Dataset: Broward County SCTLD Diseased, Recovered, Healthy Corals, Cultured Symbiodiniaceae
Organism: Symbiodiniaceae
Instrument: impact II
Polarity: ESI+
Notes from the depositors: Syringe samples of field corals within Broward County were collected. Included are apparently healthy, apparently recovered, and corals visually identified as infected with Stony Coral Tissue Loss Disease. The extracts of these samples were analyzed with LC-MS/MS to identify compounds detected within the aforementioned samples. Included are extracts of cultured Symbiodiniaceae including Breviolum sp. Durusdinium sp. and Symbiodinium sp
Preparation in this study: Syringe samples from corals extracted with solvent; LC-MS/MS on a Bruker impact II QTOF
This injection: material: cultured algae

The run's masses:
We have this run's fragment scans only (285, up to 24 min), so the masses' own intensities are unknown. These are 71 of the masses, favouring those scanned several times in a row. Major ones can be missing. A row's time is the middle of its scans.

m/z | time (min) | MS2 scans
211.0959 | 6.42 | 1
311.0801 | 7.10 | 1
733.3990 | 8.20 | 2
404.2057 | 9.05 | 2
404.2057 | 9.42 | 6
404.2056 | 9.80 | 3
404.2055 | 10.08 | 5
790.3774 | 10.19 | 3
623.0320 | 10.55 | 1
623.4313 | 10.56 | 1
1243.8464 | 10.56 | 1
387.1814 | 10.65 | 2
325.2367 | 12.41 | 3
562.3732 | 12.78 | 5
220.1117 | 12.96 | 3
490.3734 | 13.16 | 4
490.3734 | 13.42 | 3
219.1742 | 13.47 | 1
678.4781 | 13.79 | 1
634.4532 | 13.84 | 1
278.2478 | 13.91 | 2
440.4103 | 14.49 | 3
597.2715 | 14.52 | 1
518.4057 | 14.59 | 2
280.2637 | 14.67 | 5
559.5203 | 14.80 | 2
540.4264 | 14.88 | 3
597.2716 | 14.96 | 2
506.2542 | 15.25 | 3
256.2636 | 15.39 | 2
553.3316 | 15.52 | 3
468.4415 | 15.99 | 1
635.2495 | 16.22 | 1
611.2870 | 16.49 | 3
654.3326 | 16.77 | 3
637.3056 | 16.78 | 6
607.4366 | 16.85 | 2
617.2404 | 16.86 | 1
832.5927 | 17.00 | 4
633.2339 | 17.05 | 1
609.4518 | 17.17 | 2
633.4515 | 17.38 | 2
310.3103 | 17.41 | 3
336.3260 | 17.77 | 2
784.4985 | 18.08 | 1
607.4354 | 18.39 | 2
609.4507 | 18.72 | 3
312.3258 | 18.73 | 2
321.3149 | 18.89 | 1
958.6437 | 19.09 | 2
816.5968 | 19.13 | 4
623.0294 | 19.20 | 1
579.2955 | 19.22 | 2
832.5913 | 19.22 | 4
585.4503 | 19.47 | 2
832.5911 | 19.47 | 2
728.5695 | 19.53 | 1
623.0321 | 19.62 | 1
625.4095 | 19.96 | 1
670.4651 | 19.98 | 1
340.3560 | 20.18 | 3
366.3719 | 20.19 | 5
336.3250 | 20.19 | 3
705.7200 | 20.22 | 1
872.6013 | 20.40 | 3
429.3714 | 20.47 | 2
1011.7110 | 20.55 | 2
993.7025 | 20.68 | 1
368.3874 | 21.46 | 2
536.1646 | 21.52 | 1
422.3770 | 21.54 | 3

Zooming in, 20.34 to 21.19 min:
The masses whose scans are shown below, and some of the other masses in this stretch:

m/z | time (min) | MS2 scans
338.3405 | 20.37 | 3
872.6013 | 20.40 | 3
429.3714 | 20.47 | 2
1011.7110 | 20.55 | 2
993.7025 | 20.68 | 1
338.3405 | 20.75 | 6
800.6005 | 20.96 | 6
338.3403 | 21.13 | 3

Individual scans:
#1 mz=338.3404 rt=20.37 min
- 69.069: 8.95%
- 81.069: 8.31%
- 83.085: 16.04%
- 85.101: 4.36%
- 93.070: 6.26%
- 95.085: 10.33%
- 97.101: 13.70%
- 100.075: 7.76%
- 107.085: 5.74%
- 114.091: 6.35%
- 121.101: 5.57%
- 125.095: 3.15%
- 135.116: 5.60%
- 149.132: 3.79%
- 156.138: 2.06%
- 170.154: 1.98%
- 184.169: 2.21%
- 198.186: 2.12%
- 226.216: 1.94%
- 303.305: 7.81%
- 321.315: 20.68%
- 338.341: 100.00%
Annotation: Level 3: C22H43NO | [M+H]+ | FA 22:1 amide or isomer. Compound class: fatty acid amide.
Assigned peaks:
- 69.069 = C5H9+
- 81.069 = C6H9+
- 83.085 = C6H11+
- 93.070 = C7H9+
- 95.085 = C7H11+
- 97.101 = C7H13+
- 100.075 = C5H10NO+
- 107.085 = C8H11+
- 114.091 = C6H12NO+
- 121.101 = C9H13+
- 135.116 = C10H15+
- 149.132 = C11H17+
- 303.305 = C22H39+ loss of H2O + NH3
- 321.315 = C22H41O+ loss of NH3
- 338.341 = precursor

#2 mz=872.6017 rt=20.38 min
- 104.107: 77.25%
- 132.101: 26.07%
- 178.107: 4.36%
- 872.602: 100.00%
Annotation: Ion formula probably C54H82NO8+.
Assigned peaks:
- 104.107 = C5H14NO+
- 132.101 = C6H14NO2+
- 178.107 = C7H16NO4+
- 872.602 = precursor

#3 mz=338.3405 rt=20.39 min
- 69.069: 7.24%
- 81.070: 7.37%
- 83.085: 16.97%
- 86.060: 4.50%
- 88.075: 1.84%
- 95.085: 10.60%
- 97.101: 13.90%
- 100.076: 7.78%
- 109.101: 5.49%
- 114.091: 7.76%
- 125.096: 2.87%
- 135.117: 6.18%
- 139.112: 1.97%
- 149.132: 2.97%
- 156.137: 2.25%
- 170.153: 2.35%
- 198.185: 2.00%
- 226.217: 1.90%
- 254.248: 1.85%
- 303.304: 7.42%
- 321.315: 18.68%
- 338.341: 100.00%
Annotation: C22H43NO, [M+H]+: FA 22:1 amide or an isomer (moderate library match).
Assigned peaks:
- 81.070 = C6H9+
- 83.085 = C6H11+
- 86.060 = C4H8NO+
- 95.085 = C7H11+
- 97.101 = C7H13+
- 100.076 = C5H10NO+
- 109.101 = C8H13+
- 114.091 = C6H12NO+
- 125.096 = C8H13O+
- 135.117 = C10H15+
- 139.112 = C9H15O+
- 149.132 = C11H17+
- 156.137 = C9H18NO+
- 170.153 = C10H20NO+
- 198.185 = C12H24NO+
- 226.217 = C14H28NO+
- 254.248 = C16H32NO+ loss of C6H12
- 303.304 = C22H39+ loss of H2O + NH3
- 321.315 = C22H41O+ loss of NH3
- 338.341 = precursor

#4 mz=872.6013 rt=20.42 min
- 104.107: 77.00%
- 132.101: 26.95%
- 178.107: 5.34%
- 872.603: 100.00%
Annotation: Ion formula probably C54H82NO8+.
Assigned peaks:
- 104.107 = C5H14NO+
- 132.101 = C6H14NO2+
- 178.107 = C7H16NO4+
- 872.603 = precursor

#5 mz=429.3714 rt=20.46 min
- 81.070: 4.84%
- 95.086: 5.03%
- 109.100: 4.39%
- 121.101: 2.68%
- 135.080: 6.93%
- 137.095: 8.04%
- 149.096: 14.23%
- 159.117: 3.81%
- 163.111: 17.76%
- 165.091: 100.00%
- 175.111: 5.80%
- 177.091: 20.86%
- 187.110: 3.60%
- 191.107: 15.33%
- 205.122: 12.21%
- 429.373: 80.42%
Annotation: Composition C29H49O2+; not identified further. Class: Prenol lipids.
Ranked candidates for C29H48O2 [M+H]+:
- Cc1c(C)c2c(c(C)c1O)CCC(C)(C=CCC(C)CCCC(C)CCCC(C)C)O2 26%
- not listed 74%
Assigned peaks:
- 81.070 = C6H9+
- 95.086 = C7H11+
- 109.100 = C8H13+
- 135.080 = C9H11O+
- 137.095 = C9H13O+
- 149.096 = C10H13O+
- 163.111 = C11H15O+
- 165.091 = C10H13O2+
- 175.111 = C12H15O+
- 177.091 = C11H13O2+
- 191.107 = C12H15O2+
- 205.122 = C13H17O2+
- 429.373 = precursor

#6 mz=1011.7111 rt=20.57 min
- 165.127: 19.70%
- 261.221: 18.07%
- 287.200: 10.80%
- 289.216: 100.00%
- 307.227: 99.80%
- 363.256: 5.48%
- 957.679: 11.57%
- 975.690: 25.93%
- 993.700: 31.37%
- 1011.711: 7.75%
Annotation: Mass differences fit H2O to 993.700, 2 H2O to 975.690, 3 H2O to 957.679. No confident formula. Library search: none.

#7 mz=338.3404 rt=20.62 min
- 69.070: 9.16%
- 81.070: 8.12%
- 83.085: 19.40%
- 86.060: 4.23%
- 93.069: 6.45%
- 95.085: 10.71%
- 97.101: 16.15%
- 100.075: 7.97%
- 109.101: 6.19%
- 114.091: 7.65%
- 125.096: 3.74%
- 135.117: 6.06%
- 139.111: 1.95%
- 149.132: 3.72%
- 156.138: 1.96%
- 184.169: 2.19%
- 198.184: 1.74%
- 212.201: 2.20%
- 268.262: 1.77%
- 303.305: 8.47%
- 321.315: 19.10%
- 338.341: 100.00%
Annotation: Tentative: FA 22:1 amide (C22H43NO, [M+H]+). Class: fatty acid amide.
Assigned peaks:
- 69.070 = C5H9+
- 81.070 = C6H9+
- 83.085 = C6H11+
- 93.069 = C7H9+
- 95.085 = C7H11+
- 97.101 = C7H13+
- 100.075 = C5H10NO+
- 109.101 = C8H13+
- 114.091 = C6H12NO+
- 135.117 = C10H15+
- 149.132 = C11H17+
- 303.305 = C22H39+ loss of H2O + NH3
- 321.315 = C22H41O+ loss of NH3
- 338.341 = precursor

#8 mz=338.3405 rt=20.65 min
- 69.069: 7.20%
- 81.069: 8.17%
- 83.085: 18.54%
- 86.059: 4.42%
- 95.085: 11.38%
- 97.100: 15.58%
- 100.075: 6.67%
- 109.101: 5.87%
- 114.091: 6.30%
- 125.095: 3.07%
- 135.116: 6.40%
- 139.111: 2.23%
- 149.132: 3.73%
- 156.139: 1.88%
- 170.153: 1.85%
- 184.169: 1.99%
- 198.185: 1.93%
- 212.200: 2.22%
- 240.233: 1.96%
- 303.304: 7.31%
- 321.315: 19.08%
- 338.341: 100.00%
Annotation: Level 3: C22H43NO | [M+H]+ | FA 22:1 amide or isomer. Double-bond position and branching are not determined.
Assigned peaks:
- 69.069 = C5H9+
- 81.069 = C6H9+
- 83.085 = C6H11+
- 95.085 = C7H11+
- 97.100 = C7H13+
- 100.075 = C5H10NO+
- 109.101 = C8H13+
- 114.091 = C6H12NO+
- 135.116 = C10H15+
- 149.132 = C11H17+
- 303.304 = C22H39+ loss of H2O + NH3
- 321.315 = C22H41O+ loss of NH3
- 338.341 = precursor

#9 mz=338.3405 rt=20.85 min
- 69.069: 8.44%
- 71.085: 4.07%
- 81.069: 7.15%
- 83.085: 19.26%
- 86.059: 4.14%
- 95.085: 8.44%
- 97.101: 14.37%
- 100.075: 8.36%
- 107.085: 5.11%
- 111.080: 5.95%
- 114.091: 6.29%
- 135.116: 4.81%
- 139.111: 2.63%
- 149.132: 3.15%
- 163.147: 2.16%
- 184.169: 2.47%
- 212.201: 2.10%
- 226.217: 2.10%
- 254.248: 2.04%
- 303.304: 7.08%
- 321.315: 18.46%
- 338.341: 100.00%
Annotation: C22H43NO, [M+H]+: FA 22:1 amide or an isomer (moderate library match). Double-bond position and branching are not determined. Class: fatty acid amide.
Assigned peaks:
- 69.069 = C5H9+
- 71.085 = C5H11+
- 81.069 = C6H9+
- 83.085 = C6H11+
- 86.059 = C4H8NO+
- 95.085 = C7H11+
- 97.101 = C7H13+
- 100.075 = C5H10NO+
- 107.085 = C8H11+
- 111.080 = C7H11O+
- 114.091 = C6H12NO+
- 135.116 = C10H15+
- 139.111 = C9H15O+
- 149.132 = C11H17+
- 163.147 = C12H19+
- 184.169 = C11H22NO+
- 212.201 = C13H26NO+
- 226.217 = C14H28NO+
- 254.248 = C16H32NO+ loss of C6H12
- 303.304 = C22H39+ loss of H2O + NH3
- 321.315 = C22H41O+ loss of NH3
- 338.341 = precursor

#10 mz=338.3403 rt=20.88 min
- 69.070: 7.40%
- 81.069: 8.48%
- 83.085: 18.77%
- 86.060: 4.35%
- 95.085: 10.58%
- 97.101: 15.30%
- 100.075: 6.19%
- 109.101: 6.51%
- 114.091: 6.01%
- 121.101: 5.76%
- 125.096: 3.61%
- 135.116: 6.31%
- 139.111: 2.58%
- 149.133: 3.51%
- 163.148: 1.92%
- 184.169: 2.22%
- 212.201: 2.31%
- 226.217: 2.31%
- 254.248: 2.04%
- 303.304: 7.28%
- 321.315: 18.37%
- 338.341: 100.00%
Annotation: Level 3: C22H43NO | [M+H]+ | FA 22:1 amide or isomer. Compound class: fatty acid amide.
Assigned peaks:
- 69.070 = C5H9+
- 81.069 = C6H9+
- 83.085 = C6H11+
- 86.060 = C4H8NO+
- 95.085 = C7H11+
- 97.101 = C7H13+
- 100.075 = C5H10NO+
- 109.101 = C8H13+
- 114.091 = C6H12NO+
- 121.101 = C9H13+
- 125.096 = C8H13O+
- 135.116 = C10H15+
- 139.111 = C9H15O+
- 149.133 = C11H17+
- 163.148 = C12H19+
- 184.169 = C11H22NO+
- 212.201 = C13H26NO+
- 226.217 = C14H28NO+
- 254.248 = C16H32NO+ loss of C6H12
- 303.304 = C22H39+ loss of H2O + NH3
- 321.315 = C22H41O+ loss of NH3
- 338.341 = precursor

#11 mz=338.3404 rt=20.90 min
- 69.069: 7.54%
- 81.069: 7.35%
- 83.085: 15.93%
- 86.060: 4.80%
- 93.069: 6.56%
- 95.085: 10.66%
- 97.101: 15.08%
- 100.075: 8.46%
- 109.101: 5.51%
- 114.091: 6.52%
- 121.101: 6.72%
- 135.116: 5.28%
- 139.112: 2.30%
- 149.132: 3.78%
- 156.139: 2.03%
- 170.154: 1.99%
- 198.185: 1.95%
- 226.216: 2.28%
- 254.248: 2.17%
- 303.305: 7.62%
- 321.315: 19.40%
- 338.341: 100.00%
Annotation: Tentative: FA 22:1 amide (C22H43NO, [M+H]+). Belongs to fatty acid amide.
Assigned peaks:
- 69.069 = C5H9+
- 81.069 = C6H9+
- 83.085 = C6H11+
- 93.069 = C7H9+
- 95.085 = C7H11+
- 97.101 = C7H13+
- 100.075 = C5H10NO+
- 109.101 = C8H13+
- 114.091 = C6H12NO+
- 121.101 = C9H13+
- 135.116 = C10H15+
- 149.132 = C11H17+
- 303.305 = C22H39+ loss of H2O + NH3
- 321.315 = C22H41O+ loss of NH3
- 338.341 = precursor

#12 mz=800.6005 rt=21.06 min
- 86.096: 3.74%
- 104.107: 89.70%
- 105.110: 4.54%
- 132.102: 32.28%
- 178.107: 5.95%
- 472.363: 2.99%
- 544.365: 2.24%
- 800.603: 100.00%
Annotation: Ion formula probably C48H82NO8+.
Assigned peaks:
- 86.096 = C5H12N+
- 104.107 = C5H14NO+
- 132.102 = C6H14NO2+
- 178.107 = C7H16NO4+
- 800.603 = precursor

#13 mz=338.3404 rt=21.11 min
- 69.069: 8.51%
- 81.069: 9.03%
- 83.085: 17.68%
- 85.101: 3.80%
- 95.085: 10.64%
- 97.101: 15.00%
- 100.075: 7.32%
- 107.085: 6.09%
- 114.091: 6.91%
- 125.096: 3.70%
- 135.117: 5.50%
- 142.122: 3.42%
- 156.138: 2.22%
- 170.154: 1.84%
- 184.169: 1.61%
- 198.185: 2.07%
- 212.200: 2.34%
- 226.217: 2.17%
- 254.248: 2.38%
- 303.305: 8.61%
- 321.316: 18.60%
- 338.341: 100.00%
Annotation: Level 3: C22H43NO | [M+H]+ | FA 22:1 amide or isomer. (fatty acid amide).
Assigned peaks:
- 69.069 = C5H9+
- 81.069 = C6H9+
- 83.085 = C6H11+
- 85.101 = C6H13+
- 95.085 = C7H11+
- 97.101 = C7H13+
- 100.075 = C5H10NO+
- 107.085 = C8H11+
- 114.091 = C6H12NO+
- 125.096 = C8H13O+
- 135.117 = C10H15+
- 142.122 = C8H16NO+
- 156.138 = C9H18NO+
- 170.154 = C10H20NO+
- 184.169 = C11H22NO+
- 198.185 = C12H24NO+
- 212.200 = C13H26NO+
- 226.217 = C14H28NO+
- 254.248 = C16H32NO+ loss of C6H12
- 303.305 = C22H39+ loss of H2O + NH3
- 321.316 = C22H41O+ loss of NH3
- 338.341 = precursor

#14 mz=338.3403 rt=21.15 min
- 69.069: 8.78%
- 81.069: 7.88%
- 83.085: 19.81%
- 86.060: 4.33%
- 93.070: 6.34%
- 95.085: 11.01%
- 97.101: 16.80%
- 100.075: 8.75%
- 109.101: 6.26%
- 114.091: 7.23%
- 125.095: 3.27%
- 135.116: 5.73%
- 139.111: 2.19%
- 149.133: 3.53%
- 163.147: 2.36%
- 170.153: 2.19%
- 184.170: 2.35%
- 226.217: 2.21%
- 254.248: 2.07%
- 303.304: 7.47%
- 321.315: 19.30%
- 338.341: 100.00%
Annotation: Level 3: C22H43NO | [M+H]+ | FA 22:1 amide or isomer.
Assigned peaks:
- 69.069 = C5H9+
- 81.069 = C6H9+
- 83.085 = C6H11+
- 93.070 = C7H9+
- 95.085 = C7H11+
- 97.101 = C7H13+
- 100.075 = C5H10NO+
- 109.101 = C8H13+
- 114.091 = C6H12NO+
- 135.116 = C10H15+
- 149.133 = C11H17+
- 303.304 = C22H39+ loss of H2O + NH3
- 321.315 = C22H41O+ loss of NH3
- 338.341 = precursor

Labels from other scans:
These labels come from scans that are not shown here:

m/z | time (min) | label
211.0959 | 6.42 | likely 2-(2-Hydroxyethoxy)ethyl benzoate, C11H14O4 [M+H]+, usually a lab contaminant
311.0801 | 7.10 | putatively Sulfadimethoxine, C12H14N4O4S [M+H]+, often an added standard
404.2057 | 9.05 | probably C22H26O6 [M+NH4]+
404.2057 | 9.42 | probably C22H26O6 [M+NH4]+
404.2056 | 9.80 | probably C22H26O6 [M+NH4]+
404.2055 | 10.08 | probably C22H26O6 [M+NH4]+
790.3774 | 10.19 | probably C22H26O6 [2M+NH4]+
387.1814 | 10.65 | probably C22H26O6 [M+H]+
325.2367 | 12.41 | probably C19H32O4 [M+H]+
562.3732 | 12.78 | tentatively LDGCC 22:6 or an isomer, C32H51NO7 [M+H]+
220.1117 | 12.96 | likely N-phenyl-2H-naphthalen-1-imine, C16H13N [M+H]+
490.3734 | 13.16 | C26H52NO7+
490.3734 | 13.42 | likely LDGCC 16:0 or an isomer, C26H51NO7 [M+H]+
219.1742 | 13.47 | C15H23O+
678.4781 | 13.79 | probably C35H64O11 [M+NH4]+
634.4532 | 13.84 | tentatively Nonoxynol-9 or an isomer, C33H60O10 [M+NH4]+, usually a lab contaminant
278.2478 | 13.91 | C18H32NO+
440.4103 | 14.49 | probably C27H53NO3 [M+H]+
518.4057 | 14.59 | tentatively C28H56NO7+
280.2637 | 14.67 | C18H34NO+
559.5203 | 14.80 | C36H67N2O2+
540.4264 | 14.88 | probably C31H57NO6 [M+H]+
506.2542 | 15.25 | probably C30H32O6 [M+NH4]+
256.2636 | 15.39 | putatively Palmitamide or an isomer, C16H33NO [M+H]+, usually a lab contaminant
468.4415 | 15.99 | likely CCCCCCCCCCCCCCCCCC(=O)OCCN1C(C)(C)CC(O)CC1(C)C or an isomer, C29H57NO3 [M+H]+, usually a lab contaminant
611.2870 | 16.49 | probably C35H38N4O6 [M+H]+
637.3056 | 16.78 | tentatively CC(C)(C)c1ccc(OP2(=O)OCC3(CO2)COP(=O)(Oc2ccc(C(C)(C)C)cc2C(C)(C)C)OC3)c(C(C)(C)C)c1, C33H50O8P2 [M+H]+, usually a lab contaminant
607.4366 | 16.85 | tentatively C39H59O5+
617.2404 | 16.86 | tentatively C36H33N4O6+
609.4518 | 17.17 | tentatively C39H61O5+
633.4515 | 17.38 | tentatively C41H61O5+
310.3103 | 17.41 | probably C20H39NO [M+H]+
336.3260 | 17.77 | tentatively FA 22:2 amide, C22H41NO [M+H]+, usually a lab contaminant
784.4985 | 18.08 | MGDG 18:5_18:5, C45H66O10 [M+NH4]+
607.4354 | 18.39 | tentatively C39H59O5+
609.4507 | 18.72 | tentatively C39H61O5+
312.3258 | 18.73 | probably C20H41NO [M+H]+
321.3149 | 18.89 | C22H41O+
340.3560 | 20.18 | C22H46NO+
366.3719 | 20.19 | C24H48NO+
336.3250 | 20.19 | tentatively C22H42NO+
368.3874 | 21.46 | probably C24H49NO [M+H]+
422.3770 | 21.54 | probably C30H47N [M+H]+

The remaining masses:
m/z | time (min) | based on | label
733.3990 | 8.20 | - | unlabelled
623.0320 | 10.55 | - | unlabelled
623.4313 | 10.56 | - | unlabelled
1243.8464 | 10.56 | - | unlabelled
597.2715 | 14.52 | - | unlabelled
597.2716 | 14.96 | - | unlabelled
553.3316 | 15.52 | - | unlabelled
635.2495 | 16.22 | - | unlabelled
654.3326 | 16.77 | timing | probably [M+NH4]+ of the molecule that gives 637.3056 (C33H50O8P2), usually a lab contaminant
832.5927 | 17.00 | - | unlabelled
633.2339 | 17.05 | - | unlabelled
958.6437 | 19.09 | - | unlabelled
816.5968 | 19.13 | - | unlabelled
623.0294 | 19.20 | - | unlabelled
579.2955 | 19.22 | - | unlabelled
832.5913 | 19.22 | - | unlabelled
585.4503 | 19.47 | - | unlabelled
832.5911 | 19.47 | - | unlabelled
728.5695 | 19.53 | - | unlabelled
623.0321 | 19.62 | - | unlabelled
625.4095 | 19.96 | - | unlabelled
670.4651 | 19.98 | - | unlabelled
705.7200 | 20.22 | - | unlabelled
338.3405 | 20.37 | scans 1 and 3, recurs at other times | tentatively FA 22:1 amide or an isomer, C22H43NO [M+H]+, usually a lab contaminant (perhaps background, or a peak's tail)
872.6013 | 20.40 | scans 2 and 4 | tentatively C54H82NO8+
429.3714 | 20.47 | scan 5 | C29H49O2+
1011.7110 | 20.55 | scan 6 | unlabelled
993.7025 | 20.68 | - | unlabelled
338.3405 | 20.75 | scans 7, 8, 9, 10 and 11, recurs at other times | tentatively FA 22:1 amide or an isomer, C22H43NO [M+H]+, usually a lab contaminant (perhaps background, or a peak's tail)
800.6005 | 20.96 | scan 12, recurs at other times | tentatively C48H82NO8+ (perhaps background, or a peak's tail)
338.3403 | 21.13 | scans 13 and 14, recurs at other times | tentatively FA 22:1 amide or an isomer, C22H43NO [M+H]+, usually a lab contaminant (perhaps background, or a peak's tail)
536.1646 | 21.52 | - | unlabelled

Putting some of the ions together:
- At 16.78 min, 2 masses probably come from one molecule, tentatively CC(C)(C)c1ccc(OP2(=O)OCC3(CO2)COP(=O)(Oc2ccc(C(C)(C)C)cc2C(C)(C)C)OC3)c(C(C)(C)C)c1 (C33H50O8P2), usually a lab contaminant: 637.3056 [M+H]+ and 654.3326 [M+NH4]+.